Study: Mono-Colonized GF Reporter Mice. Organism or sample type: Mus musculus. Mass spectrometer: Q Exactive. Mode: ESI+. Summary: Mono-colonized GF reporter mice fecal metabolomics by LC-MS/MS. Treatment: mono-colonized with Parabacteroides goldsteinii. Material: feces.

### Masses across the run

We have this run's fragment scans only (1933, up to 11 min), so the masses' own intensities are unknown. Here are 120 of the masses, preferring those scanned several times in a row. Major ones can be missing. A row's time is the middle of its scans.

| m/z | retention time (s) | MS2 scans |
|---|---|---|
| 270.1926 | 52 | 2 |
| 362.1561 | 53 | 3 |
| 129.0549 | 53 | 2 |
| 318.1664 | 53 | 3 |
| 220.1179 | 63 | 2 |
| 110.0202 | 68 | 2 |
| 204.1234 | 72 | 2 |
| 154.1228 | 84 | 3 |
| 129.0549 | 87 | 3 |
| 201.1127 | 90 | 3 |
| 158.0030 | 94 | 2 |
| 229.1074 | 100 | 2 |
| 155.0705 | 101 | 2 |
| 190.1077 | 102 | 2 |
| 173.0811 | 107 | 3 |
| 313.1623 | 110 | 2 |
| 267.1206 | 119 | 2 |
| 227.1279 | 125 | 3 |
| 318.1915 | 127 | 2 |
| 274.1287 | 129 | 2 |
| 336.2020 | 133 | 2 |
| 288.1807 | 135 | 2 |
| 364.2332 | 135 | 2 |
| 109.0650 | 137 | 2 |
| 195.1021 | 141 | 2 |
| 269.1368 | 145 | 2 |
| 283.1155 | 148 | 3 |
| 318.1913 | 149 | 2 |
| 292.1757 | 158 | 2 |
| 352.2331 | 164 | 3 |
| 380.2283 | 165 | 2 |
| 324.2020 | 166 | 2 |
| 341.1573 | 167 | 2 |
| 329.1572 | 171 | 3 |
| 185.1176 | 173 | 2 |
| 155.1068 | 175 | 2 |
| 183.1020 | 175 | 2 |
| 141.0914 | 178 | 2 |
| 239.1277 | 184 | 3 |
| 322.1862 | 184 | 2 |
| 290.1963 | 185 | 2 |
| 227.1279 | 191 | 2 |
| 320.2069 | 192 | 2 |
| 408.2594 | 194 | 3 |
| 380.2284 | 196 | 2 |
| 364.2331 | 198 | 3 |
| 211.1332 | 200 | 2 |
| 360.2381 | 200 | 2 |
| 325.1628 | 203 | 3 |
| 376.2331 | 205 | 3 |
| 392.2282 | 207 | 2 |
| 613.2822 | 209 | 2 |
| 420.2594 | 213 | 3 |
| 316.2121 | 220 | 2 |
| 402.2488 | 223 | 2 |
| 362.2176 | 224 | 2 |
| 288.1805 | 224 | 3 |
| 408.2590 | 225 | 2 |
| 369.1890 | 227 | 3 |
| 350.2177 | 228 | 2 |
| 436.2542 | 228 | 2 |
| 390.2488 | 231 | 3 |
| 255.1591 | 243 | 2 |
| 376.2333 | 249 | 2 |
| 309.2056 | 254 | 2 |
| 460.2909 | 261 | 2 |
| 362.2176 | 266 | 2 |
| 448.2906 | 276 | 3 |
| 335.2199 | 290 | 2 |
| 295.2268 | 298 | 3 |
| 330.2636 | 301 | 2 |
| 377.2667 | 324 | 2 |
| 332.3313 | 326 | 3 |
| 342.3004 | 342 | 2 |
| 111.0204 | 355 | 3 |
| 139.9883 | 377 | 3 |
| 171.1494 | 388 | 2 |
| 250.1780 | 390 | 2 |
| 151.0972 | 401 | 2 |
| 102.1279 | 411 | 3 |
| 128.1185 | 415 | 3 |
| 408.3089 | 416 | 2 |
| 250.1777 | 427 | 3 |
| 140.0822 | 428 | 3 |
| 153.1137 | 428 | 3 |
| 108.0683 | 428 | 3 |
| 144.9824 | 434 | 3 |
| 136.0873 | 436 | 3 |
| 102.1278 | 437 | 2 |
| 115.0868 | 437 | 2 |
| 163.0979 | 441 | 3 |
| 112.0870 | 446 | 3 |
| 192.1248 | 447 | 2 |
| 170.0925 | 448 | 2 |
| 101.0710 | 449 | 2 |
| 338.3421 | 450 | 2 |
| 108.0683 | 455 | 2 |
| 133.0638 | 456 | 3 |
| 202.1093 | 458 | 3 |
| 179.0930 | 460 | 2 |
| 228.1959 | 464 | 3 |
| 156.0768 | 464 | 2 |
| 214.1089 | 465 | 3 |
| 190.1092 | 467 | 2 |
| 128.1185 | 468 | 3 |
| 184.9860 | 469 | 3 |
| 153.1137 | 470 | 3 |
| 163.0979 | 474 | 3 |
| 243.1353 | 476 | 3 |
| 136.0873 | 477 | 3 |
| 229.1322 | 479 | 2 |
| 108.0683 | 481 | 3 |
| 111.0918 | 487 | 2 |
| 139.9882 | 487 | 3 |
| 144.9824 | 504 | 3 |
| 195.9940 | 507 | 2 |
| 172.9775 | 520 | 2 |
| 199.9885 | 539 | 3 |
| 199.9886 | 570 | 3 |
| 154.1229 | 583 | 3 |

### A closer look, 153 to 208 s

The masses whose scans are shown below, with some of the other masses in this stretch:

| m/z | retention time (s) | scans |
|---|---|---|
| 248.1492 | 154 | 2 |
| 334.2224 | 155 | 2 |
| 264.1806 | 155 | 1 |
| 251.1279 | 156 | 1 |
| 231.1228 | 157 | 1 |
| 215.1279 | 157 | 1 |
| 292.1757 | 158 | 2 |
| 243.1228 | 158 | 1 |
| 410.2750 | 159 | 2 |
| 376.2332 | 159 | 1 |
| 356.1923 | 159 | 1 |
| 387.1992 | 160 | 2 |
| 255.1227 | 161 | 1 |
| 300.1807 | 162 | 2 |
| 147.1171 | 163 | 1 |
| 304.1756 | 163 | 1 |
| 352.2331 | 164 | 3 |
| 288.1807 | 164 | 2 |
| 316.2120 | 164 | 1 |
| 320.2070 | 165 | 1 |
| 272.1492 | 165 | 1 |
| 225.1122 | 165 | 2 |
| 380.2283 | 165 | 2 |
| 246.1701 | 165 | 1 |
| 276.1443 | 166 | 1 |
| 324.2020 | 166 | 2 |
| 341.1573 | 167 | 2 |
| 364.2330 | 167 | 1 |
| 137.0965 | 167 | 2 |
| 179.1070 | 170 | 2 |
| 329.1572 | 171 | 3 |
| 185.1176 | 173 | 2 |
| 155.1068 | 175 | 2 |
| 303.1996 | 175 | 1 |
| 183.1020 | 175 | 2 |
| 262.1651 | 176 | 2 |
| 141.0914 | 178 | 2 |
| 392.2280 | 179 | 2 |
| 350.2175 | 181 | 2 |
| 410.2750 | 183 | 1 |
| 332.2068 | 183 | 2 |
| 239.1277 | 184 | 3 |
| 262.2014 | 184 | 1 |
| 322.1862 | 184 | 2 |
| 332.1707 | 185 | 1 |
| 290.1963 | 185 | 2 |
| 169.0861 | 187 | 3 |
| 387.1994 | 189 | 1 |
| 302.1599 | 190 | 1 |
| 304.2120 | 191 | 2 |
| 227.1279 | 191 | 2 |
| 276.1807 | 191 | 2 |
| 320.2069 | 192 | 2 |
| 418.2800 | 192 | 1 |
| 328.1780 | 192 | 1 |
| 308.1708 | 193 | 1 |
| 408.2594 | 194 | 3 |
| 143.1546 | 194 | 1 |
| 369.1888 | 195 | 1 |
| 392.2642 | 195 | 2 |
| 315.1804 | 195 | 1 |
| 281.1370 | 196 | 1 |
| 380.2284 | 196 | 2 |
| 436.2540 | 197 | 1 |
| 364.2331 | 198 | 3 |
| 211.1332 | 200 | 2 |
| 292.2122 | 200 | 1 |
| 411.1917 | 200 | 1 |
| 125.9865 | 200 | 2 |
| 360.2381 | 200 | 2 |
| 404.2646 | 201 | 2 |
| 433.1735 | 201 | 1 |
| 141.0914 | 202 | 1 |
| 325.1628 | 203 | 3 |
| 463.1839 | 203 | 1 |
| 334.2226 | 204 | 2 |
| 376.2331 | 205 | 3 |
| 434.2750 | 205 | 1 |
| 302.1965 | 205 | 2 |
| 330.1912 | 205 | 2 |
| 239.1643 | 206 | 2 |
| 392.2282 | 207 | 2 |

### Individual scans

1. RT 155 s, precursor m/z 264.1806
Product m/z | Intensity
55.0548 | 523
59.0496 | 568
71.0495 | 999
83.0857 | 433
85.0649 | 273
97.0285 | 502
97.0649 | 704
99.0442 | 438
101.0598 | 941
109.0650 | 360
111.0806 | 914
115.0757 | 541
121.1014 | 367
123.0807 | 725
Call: C12H26NO5+; most likely C12H22O5 as [M+NH4]+. No structure assigned. (p = 0.96).
Assigned peaks: 115.0757 = C6H11O2+; 111.0806 = C7H11O+; 109.0650 = C7H9O+; 101.0598 = C5H9O2+; 99.0442 = C5H7O2+; 97.0649 = C6H9O+; 97.0285 = C5H5O2+; 85.0649 = C5H9O+; 83.0857 = C6H11+; 71.0495 = C4H7O+; 59.0496 = C3H7O+; 55.0548 = C4H7+

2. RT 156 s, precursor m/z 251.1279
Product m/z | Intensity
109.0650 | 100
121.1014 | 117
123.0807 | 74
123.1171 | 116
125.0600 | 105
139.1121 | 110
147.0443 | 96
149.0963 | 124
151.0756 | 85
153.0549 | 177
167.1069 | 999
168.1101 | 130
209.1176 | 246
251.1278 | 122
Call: The ion is C14H19O4+. (p = 1.00).
Assigned peaks: 251.1278 = precursor; 209.1176 = C12H17O3+ loss of C2H2O; 167.1069 = C10H15O2+ loss of C4H4O2; 153.0549 = C8H9O3+ loss of C6H10O; 151.0756 = C9H11O2+; 149.0963 = C10H13O+; 147.0443 = C9H7O2+; 139.1121 = C9H15O+; 125.0600 = C7H9O2+; 123.1171 = C9H15+; 109.0650 = C7H9O+

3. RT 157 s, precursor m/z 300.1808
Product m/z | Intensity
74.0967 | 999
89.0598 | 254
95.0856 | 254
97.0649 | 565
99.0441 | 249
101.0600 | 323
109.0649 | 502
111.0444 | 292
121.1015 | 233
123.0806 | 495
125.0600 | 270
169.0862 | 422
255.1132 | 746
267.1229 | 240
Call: The ion is C15H26NO5+. (p = 0.99).
Assigned peaks: 169.0862 = C9H13O3+; 125.0600 = C7H9O2+; 111.0444 = C6H7O2+; 109.0649 = C7H9O+; 101.0600 = C5H9O2+; 99.0441 = C5H7O2+; 97.0649 = C6H9O+; 95.0856 = C7H11+; 89.0598 = C4H9O2+

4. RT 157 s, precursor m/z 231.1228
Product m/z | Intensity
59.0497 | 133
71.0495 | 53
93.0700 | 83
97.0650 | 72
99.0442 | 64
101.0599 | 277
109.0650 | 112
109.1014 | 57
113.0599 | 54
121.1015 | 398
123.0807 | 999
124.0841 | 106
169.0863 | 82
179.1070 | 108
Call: Best ion formula, uncertain: C11H19O5+. (p = 0.62).
Assigned peaks: 169.0863 = C9H13O3+ loss of C2H6O2; 113.0599 = C6H9O2+; 109.1014 = C8H13+; 109.0650 = C7H9O+; 101.0599 = C5H9O2+; 99.0442 = C5H7O2+; 97.0650 = C6H9O+; 93.0700 = C7H9+; 71.0495 = C4H7O+; 59.0497 = C3H7O+

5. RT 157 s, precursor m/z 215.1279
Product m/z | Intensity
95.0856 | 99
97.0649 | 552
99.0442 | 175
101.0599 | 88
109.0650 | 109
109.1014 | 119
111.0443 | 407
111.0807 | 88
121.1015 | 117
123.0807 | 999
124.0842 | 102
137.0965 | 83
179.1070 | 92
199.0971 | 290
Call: C11H19O4+; most likely C11H18O4 as [M+H]+. No structure assigned. (p = 0.95).
Assigned peaks: 199.0971 = C10H15O4+ loss of CH4; 179.1070 = C11H15O2+ loss of 2 H2O; 137.0965 = C9H13O+ loss of C2H6O3; 111.0807 = C7H11O+; 111.0443 = C6H7O2+; 109.1014 = C8H13+; 109.0650 = C7H9O+; 101.0599 = C5H9O2+; 99.0442 = C5H7O2+; 97.0649 = C6H9O+; 95.0856 = C7H11+

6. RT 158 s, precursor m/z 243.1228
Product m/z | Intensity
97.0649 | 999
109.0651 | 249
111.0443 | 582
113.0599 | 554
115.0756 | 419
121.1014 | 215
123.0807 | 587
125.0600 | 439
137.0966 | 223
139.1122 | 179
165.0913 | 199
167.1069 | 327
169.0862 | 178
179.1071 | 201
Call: C12H19O5+; most likely C12H18O5 as [M+H]+. No structure assigned. (p = 0.85).
Assigned peaks: 179.1071 = C11H15O2+ loss of CH2O2 + H2O; 169.0862 = C9H13O3+ loss of C3H6O2; 167.1069 = C10H15O2+ loss of C2H4O3; 165.0913 = C10H13O2+ loss of C2H6O3; 139.1122 = C9H15O+; 137.0966 = C9H13O+; 125.0600 = C7H9O2+; 115.0756 = C6H11O2+; 113.0599 = C6H9O2+; 111.0443 = C6H7O2+; 109.0651 = C7H9O+; 97.0649 = C6H9O+

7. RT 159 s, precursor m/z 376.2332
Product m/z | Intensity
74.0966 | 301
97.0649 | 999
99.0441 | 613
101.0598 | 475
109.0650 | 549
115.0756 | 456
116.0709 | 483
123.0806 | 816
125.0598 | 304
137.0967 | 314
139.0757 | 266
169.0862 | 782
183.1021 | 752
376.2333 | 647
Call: Best ion formula, uncertain: C18H34NO7+. (p = 0.61).
Assigned peaks: 376.2333 = precursor; 183.1021 = C10H15O3+; 169.0862 = C9H13O3+; 139.0757 = C8H11O2+; 137.0967 = C9H13O+; 125.0598 = C7H9O2+; 116.0709 = C5H10NO2+; 115.0756 = C6H11O2+; 109.0650 = C7H9O+; 101.0598 = C5H9O2+; 99.0441 = C5H7O2+; 97.0649 = C6H9O+; 74.0966 = C4H12N+

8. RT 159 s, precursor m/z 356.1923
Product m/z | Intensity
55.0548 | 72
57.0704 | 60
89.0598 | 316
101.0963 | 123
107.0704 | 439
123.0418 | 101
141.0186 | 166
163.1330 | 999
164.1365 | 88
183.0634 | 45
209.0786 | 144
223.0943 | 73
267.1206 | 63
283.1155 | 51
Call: C14H30NO9+; most likely C14H26O9 as [M+NH4]+. No structure assigned. (p = 0.96). Likely class: Organooxygen compounds.
Assigned peaks: 163.1330 = C8H19O3+; 141.0186 = C6H5O4+; 107.0704 = C4H11O3+; 101.0963 = C6H13O+; 89.0598 = C4H9O2+; 57.0704 = C4H9+; 55.0548 = C4H7+
Structure candidates for C14H26O9 [M+NH4]+, most likely first: CCCCOCCOCCOC1OC(C(=O)O)C(O)C(O)C1O (in silico): 22%; not listed: 78%

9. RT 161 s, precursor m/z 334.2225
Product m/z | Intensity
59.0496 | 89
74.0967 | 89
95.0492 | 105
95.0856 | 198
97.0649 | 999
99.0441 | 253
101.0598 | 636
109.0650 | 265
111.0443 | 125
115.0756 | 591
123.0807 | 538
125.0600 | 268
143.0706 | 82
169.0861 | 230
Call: The ion is C16H32NO6+. (p = 0.98).
Assigned peaks: 169.0861 = C9H13O3+; 143.0706 = C7H11O3+; 125.0600 = C7H9O2+; 115.0756 = C6H11O2+; 111.0443 = C6H7O2+; 109.0650 = C7H9O+; 101.0598 = C5H9O2+; 99.0441 = C5H7O2+; 97.0649 = C6H9O+; 95.0856 = C7H11+; 95.0492 = C6H7O+; 59.0496 = C3H7O+

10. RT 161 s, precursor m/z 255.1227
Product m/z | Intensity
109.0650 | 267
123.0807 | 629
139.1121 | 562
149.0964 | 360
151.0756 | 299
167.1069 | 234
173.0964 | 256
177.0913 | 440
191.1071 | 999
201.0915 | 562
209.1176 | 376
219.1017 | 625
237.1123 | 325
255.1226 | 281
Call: The ion is C13H19O5+. (p = 1.00).
Assigned peaks: 255.1226 = precursor; 237.1123 = C13H17O4+ loss of H2O; 219.1017 = C13H15O3+ loss of 2 H2O; 209.1176 = C12H17O3+ loss of CH2O2; 201.0915 = C13H13O2+ loss of 3 H2O; 191.1071 = C12H15O2+ loss of CH2O2 + H2O; 177.0913 = C11H13O2+ loss of C2H6O3; 173.0964 = C12H13O+; 167.1069 = C10H15O2+ loss of C3H4O3; 151.0756 = C9H11O2+; 149.0964 = C10H13O+; 139.1121 = C9H15O+; 109.0650 = C7H9O+

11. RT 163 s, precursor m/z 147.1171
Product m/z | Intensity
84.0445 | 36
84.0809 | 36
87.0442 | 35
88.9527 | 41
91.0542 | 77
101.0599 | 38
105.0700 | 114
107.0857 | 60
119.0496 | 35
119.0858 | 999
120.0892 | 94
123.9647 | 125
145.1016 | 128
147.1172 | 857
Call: The ion is C11H15+. (p = 0.99).
Assigned peaks: 147.1172 = precursor; 119.0858 = C9H11+ loss of C2H4; 107.0857 = C8H11+ loss of C3H4; 105.0700 = C8H9+ loss of C3H6; 91.0542 = C7H7+ loss of C4H8

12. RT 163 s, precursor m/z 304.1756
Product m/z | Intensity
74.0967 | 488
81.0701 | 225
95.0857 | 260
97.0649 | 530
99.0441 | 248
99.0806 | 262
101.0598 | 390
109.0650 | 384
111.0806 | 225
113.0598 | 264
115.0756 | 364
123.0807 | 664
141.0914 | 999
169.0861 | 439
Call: The ion is C14H26NO6+. (p = 0.97).
Assigned peaks: 169.0861 = C9H13O3+; 141.0914 = C8H13O2+; 115.0756 = C6H11O2+; 113.0598 = C6H9O2+; 111.0806 = C7H11O+; 109.0650 = C7H9O+; 101.0598 = C5H9O2+; 99.0806 = C6H11O+; 99.0441 = C5H7O2+; 97.0649 = C6H9O+; 95.0857 = C7H11+; 81.0701 = C6H9+

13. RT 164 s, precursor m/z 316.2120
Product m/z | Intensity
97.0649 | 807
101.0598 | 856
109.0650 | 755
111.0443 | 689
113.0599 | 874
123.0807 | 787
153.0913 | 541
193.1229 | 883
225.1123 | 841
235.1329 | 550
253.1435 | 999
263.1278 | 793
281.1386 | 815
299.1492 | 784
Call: The ion is C16H30NO5+. Another ion of the same compound would help confirm this. (p = 0.95).
Assigned peaks: 253.1435 = C14H21O4+; 235.1329 = C14H19O3+; 153.0913 = C9H13O2+; 113.0599 = C6H9O2+; 111.0443 = C6H7O2+; 109.0650 = C7H9O+; 101.0598 = C5H9O2+; 97.0649 = C6H9O+

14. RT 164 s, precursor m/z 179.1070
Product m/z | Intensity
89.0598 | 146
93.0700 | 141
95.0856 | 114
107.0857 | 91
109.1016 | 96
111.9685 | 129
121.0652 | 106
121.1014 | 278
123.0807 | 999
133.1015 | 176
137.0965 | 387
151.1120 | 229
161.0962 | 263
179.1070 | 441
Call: The ion is C11H15O2+. (p = 1.00).
Assigned peaks: 179.1070 = precursor; 161.0962 = C11H13O+ loss of H2O; 151.1120 = C10H15O+ loss of CO; 137.0965 = C9H13O+ loss of C2H2O; 133.1015 = C10H13+ loss of CH2O2; 121.0652 = C8H9O+ loss of C3H6O; 109.1016 = C8H13+ loss of C3H2O2; 107.0857 = C8H11+ loss of C3H4O2; 95.0856 = C7H11+ loss of C4H4O2; 93.0700 = C7H9+ loss of C4H6O2

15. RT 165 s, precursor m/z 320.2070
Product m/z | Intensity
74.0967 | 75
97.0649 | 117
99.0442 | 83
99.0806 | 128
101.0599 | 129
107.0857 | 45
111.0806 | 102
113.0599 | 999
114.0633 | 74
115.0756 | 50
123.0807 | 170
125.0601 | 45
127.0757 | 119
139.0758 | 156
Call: C15H30NO6+; most likely C15H26O6 as [M+NH4]+. No structure assigned. (p = 0.95).
Assigned peaks: 139.0758 = C8H11O2+; 127.0757 = C7H11O2+; 125.0601 = C7H9O2+; 115.0756 = C6H11O2+; 113.0599 = C6H9O2+; 111.0806 = C7H11O+; 107.0857 = C8H11+; 101.0599 = C5H9O2+; 99.0806 = C6H11O+; 99.0442 = C5H7O2+; 97.0649 = C6H9O+
Structure candidates for C15H26O6 [M+NH4]+, most likely first: CC1(C)OCC(C2OC(C)(C)OC2C2COC(C)(C)O2)O1: 21%; not listed: 79%

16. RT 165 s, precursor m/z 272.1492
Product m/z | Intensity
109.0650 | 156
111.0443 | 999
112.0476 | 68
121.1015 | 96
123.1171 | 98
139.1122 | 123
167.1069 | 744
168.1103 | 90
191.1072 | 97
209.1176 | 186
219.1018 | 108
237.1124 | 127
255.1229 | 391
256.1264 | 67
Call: C13H22NO5+; most likely C13H18O5 as [M+NH4]+. No structure assigned. (p = 0.99).
Assigned peaks: 255.1229 = C13H19O5+ loss of NH3; 237.1124 = C13H17O4+ loss of H2O + NH3; 219.1018 = C13H15O3+ loss of 2 H2O + NH3; 209.1176 = C12H17O3+ loss of CH5NO2; 191.1072 = C12H15O2+; 167.1069 = C10H15O2+; 139.1122 = C9H15O+; 123.1171 = C9H15+; 111.0443 = C6H7O2+; 109.0650 = C7H9O+

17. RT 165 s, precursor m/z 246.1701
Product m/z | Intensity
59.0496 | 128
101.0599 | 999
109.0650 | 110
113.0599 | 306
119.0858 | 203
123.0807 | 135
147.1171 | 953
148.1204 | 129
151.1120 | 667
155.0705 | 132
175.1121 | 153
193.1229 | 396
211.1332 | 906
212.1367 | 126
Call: The ion is C12H24NO4+. (p = 1.00).
Assigned peaks: 211.1332 = C12H19O3+ loss of H2O + NH3; 193.1229 = C12H17O2+ loss of 2 H2O + NH3; 175.1121 = C12H15O+; 151.1120 = C10H15O+; 147.1171 = C11H15+; 119.0858 = C9H11+; 113.0599 = C6H9O2+; 109.0650 = C7H9O+; 101.0599 = C5H9O2+; 59.0496 = C3H7O+

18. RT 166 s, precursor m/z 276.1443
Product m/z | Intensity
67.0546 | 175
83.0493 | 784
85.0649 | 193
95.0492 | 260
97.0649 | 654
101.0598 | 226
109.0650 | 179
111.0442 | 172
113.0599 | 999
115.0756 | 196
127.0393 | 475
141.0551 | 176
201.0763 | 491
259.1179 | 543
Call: The ion is C12H22NO6+. (p = 0.99).
Assigned peaks: 259.1179 = C12H19O6+ loss of NH3; 201.0763 = C9H13O5+ loss of C3H9NO; 141.0551 = C7H9O3+; 127.0393 = C6H7O3+; 115.0756 = C6H11O2+; 113.0599 = C6H9O2+; 111.0442 = C6H7O2+; 109.0650 = C7H9O+; 101.0598 = C5H9O2+; 97.0649 = C6H9O+; 95.0492 = C6H7O+; 85.0649 = C5H9O+; 83.0493 = C5H7O+; 67.0546 = C5H7+

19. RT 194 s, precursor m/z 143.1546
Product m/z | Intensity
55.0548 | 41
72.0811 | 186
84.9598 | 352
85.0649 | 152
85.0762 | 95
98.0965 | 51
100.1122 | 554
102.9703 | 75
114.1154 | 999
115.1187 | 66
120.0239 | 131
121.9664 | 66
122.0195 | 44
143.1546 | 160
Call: C8H19N2+; most likely C8H18N2 as [M+H]+. No structure assigned. (p = 0.73).
Assigned peaks: 143.1546 = precursor; 100.1122 = C6H14N+ loss of C2H5N; 98.0965 = C6H12N+ loss of C2H7N; 85.0762 = C4H9N2+ loss of C4H10; 72.0811 = C4H10N+ loss of C4H9N; 55.0548 = C4H7+ loss of C4H12N2

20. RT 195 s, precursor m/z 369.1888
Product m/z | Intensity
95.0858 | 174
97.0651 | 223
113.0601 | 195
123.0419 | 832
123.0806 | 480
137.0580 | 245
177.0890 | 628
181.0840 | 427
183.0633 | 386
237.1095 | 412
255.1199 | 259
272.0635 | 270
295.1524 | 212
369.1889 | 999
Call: C17H30NaO7+; most likely C17H30O7 as [M+Na]+. No structure assigned. A better scan would help confirm this. (p = 0.83).
Assigned peaks: 369.1889 = precursor; 295.1524 = C14H24NaO5+ loss of C3H6O2; 255.1199 = C11H20NaO5+; 237.1095 = C11H18NaO4+; 183.0633 = C7H12NaO4+; 181.0840 = C8H14NaO3+; 177.0890 = C9H14NaO2+; 137.0580 = C6H10NaO2+; 123.0419 = C5H8NaO2+; 113.0601 = C6H9O2+; 97.0651 = C6H9O+; 95.0858 = C7H11+

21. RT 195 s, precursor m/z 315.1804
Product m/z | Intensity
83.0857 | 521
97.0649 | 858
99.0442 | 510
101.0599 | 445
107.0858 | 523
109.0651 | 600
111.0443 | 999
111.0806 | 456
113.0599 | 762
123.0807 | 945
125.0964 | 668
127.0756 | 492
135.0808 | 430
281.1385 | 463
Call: Best ion formula, uncertain: C16H27O6+. (p = 0.65).
Assigned peaks: 281.1385 = C15H21O5+; 135.0808 = C9H11O+; 127.0756 = C7H11O2+; 125.0964 = C8H13O+; 113.0599 = C6H9O2+; 111.0806 = C7H11O+; 111.0443 = C6H7O2+; 109.0651 = C7H9O+; 107.0858 = C8H11+; 101.0599 = C5H9O2+; 99.0442 = C5H7O2+; 97.0649 = C6H9O+; 83.0857 = C6H11+

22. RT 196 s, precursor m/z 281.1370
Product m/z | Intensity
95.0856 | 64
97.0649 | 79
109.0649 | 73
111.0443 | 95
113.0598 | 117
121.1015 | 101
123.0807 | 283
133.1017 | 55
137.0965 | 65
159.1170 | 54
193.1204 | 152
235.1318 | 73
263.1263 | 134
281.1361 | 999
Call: Best ion formula, uncertain: C13H22NaO5+. A better scan would help confirm this. (p = 0.66).
Assigned peaks: 281.1361 = precursor; 263.1263 = C13H20NaO4+ loss of H2O; 235.1318 = C12H20NaO3+ loss of CH2O2; 193.1204 = C10H18NaO2+ loss of C3H4O3; 159.1170 = C12H15+; 137.0965 = C9H13O+; 133.1017 = C10H13+; 113.0598 = C6H9O2+; 111.0443 = C6H7O2+; 109.0649 = C7H9O+; 97.0649 = C6H9O+; 95.0856 = C7H11+

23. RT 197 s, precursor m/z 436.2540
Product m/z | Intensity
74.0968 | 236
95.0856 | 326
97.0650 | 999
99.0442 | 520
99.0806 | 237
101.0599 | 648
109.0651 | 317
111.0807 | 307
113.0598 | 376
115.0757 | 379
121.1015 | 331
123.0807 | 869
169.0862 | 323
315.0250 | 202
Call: Best ion formula, uncertain: C20H38NO9+. (p = 0.87).
Assigned peaks: 169.0862 = C9H13O3+; 115.0757 = C6H11O2+; 113.0598 = C6H9O2+; 111.0807 = C7H11O+; 109.0651 = C7H9O+; 101.0599 = C5H9O2+; 99.0806 = C6H11O+; 99.0442 = C5H7O2+; 97.0650 = C6H9O+; 95.0856 = C7H11+

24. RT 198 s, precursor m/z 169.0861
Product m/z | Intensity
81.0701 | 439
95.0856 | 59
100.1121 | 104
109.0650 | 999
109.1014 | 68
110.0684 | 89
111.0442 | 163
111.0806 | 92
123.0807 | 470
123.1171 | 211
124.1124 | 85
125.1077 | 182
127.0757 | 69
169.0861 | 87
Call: C9H13O3+; most likely C9H12O3 as [M+H]+. No structure assigned. (p = 0.72).
Assigned peaks: 169.0861 = precursor; 127.0757 = C7H11O2+ loss of C2H2O; 111.0806 = C7H11O+ loss of C2H2O2; 111.0442 = C6H7O2+ loss of C3H6O; 109.0650 = C7H9O+ loss of C2H4O2; 95.0856 = C7H11+ loss of C2H2O3; 81.0701 = C6H9+ loss of C3H4O3

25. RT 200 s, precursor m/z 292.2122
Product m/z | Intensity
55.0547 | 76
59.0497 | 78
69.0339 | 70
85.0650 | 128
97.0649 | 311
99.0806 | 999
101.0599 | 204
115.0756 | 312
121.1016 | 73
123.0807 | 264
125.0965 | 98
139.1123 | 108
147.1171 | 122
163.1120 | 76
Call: C14H30NO5+; most likely C14H26O5 as [M+NH4]+. No structure assigned. (p = 0.79).
Assigned peaks: 163.1120 = C11H15O+; 147.1171 = C11H15+; 139.1123 = C9H15O+; 125.0965 = C8H13O+; 115.0756 = C6H11O2+; 101.0599 = C5H9O2+; 99.0806 = C6H11O+; 97.0649 = C6H9O+; 85.0650 = C5H9O+; 69.0339 = C4H5O+; 59.0497 = C3H7O+; 55.0547 = C4H7+

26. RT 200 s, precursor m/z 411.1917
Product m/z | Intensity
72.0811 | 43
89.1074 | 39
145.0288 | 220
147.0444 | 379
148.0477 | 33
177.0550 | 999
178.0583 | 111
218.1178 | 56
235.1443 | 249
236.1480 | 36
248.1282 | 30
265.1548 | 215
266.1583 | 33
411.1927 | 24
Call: [M+H]+ of C23H26N2O5, probably COc1cc(C=CC(=O)NCCCCNC(=O)C=Cc2ccc(O)cc2)ccc1O. (p = 0.72).
Assigned peaks: 411.1927 = precursor; 265.1548 = C14H21N2O3+; 235.1443 = C13H19N2O2+ from *NCCCCNC(=O)C=Cc1ccc(O)cc1; 218.1178 = C13H16NO2+ from *CCCCNC(=O)C=Cc1ccc(O)cc1; 177.0550 = C10H9O3+ feruloyl acylium; 147.0444 = C9H7O2+ coumaroyl acylium; 145.0288 = C9H5O2+; 72.0811 = C4H10N+
Structure candidates for C23H26N2O5 [M+H]+, most likely first: COc1cc(C=CC(=O)NCCCCNC(=O)C=Cc2ccc(O)cc2)ccc1O: 72%; Coumaroyl feruloylputrescine, COc1cc(C=CC(=O)N(CCCCN)C(=O)C=Cc2ccc(O)cc2)ccc1O: 4%; not listed: 24%

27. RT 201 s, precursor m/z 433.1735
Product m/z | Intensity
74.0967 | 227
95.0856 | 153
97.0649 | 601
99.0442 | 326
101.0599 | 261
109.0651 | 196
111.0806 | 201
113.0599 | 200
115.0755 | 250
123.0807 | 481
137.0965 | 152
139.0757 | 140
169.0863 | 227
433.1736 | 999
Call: Elutes with scan 26, and the two masses fit one molecule, C23H26N2O5, as [M+H]+ there and [M+Na]+ here. [M+Na]+ of C23H26N2O5; best candidate, uncertain: COc1cc(C=CC(=O)NCCCCNC(=O)C=Cc2ccc(O)cc2)ccc1O. Another ion of the same compound would help confirm this. (p = 0.66).
Assigned peaks: 433.1736 = precursor; 169.0863 = C9H13O3+; 139.0757 = C8H11O2+; 137.0965 = C9H13O+; 115.0755 = C6H11O2+; 113.0599 = C6H9O2+; 111.0806 = C7H11O+; 109.0651 = C7H9O+; 101.0599 = C5H9O2+; 99.0442 = C5H7O2+; 97.0649 = C6H9O+; 95.0856 = C7H11+; 74.0967 = C4H12N+

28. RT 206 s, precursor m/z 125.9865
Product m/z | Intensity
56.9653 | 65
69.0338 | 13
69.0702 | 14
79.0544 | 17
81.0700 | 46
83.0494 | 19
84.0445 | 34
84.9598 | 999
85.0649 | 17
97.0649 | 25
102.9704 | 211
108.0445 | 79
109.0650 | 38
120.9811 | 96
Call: Probably not a sample metabolite as such: calcium adduct ion, CaC3H4NO2+. (p = 0.65)

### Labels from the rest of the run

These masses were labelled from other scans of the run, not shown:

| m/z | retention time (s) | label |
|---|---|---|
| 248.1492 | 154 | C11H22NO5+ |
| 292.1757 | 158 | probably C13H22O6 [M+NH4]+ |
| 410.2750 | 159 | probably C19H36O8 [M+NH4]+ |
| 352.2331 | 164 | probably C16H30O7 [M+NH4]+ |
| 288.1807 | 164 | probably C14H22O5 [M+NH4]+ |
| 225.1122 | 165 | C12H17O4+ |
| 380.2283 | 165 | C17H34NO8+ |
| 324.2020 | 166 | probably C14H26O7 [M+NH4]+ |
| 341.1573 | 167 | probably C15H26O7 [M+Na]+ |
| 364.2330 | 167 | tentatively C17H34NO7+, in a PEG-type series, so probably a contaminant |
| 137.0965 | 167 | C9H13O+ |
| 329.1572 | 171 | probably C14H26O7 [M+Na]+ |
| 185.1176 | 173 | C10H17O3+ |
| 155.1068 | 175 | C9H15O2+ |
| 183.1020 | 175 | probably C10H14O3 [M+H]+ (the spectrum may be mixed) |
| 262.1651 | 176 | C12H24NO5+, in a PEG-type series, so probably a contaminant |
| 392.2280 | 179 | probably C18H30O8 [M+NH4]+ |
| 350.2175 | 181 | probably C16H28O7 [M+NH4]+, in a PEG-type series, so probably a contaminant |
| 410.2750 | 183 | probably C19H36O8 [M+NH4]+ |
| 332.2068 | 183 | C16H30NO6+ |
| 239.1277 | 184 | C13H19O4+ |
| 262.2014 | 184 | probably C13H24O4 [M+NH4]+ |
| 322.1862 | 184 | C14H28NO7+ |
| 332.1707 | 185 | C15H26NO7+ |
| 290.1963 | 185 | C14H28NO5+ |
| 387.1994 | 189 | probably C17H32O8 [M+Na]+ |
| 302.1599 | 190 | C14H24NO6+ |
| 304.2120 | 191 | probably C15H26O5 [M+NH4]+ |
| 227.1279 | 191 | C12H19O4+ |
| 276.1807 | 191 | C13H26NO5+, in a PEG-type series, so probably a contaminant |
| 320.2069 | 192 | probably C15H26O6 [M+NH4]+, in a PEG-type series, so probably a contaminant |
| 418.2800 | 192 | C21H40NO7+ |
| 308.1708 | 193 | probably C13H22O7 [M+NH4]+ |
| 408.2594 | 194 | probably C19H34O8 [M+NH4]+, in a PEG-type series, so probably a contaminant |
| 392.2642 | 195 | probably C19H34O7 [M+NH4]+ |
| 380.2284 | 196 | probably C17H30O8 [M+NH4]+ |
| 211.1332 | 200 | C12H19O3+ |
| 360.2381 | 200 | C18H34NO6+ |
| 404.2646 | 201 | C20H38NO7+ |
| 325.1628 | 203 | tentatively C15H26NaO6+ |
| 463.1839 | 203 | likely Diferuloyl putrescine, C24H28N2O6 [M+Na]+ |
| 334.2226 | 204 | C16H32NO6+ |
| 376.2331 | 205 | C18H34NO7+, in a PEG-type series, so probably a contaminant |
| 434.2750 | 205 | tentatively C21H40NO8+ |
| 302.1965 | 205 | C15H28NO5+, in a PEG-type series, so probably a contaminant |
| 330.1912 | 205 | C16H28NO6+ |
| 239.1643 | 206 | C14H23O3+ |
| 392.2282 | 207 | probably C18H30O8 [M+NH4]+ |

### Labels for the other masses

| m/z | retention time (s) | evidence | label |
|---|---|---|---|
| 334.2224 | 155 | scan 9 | C16H32NO6+ |
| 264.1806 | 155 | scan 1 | probably C12H22O5 [M+NH4]+ |
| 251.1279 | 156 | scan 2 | C14H19O4+ |
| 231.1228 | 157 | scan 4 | tentatively C11H19O5+ |
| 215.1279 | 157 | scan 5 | probably C11H18O4 [M+H]+ |
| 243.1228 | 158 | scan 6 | probably C12H18O5 [M+H]+ |
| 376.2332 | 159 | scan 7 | tentatively C18H34NO7+ |
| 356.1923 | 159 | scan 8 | probably C14H26O9 [M+NH4]+ |
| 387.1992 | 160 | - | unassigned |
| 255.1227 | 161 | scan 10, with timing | probably [M+H]+ of the molecule that gives 272.1492 (C13H18O5) |
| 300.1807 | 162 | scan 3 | C15H26NO5+ |
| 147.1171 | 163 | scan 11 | C11H15+ |
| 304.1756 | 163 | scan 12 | C14H26NO6+ |
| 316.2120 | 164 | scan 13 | probably C16H30NO5+ |
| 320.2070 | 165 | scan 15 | probably C15H26O6 [M+NH4]+, in a PEG-type series, so probably a contaminant |
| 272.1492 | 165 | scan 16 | probably C13H18O5 [M+NH4]+ |
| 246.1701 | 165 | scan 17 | C12H24NO4+ |
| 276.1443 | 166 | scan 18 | C12H22NO6+ |
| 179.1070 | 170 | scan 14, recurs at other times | C11H15O2+ (perhaps background, or a peak's tail) |
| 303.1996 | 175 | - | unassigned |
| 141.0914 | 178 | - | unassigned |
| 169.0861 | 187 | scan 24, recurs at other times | probably C9H12O3 [M+H]+ (perhaps background, or a peak's tail) |
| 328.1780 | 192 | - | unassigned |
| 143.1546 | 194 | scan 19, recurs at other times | probably C8H18N2 [M+H]+ (perhaps background, or a peak's tail) |
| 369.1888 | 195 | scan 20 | probably C17H30O7 [M+Na]+ |
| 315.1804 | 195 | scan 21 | tentatively C16H27O6+ |
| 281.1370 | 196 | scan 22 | tentatively C13H22NaO5+ |
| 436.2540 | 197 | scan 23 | tentatively C20H38NO9+ |
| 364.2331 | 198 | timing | probably [M+NH4]+ of the molecule that gives 369.1888 (C17H30O7) |
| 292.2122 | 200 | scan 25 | probably C14H26O5 [M+NH4]+ |
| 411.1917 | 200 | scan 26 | likely COc1cc(C=CC(=O)NCCCCNC(=O)C=Cc2ccc(O)cc2)ccc1O, C23H26N2O5 [M+H]+ |
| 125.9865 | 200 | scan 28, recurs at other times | probably a calcium adduct ion (perhaps background, or a peak's tail) |
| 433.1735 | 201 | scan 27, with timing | probably [M+Na]+ of the molecule that gives 411.1917 (C23H26N2O5) |
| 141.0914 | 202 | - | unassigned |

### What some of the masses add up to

- At 165 s, 2 masses probably come from one molecule, C13H18O5: 272.1492 [M+NH4]+ and 255.1227 [M+H]+.
- At 195 s, 2 masses probably come from one molecule, C17H30O7: 369.1888 [M+Na]+ and 364.2331 [M+NH4]+.
- At 200 s, 2 masses probably come from one molecule, likely COc1cc(C=CC(=O)NCCCCNC(=O)C=Cc2ccc(O)cc2)ccc1O (C23H26N2O5): 411.1917 [M+H]+ and 433.1735 [M+Na]+.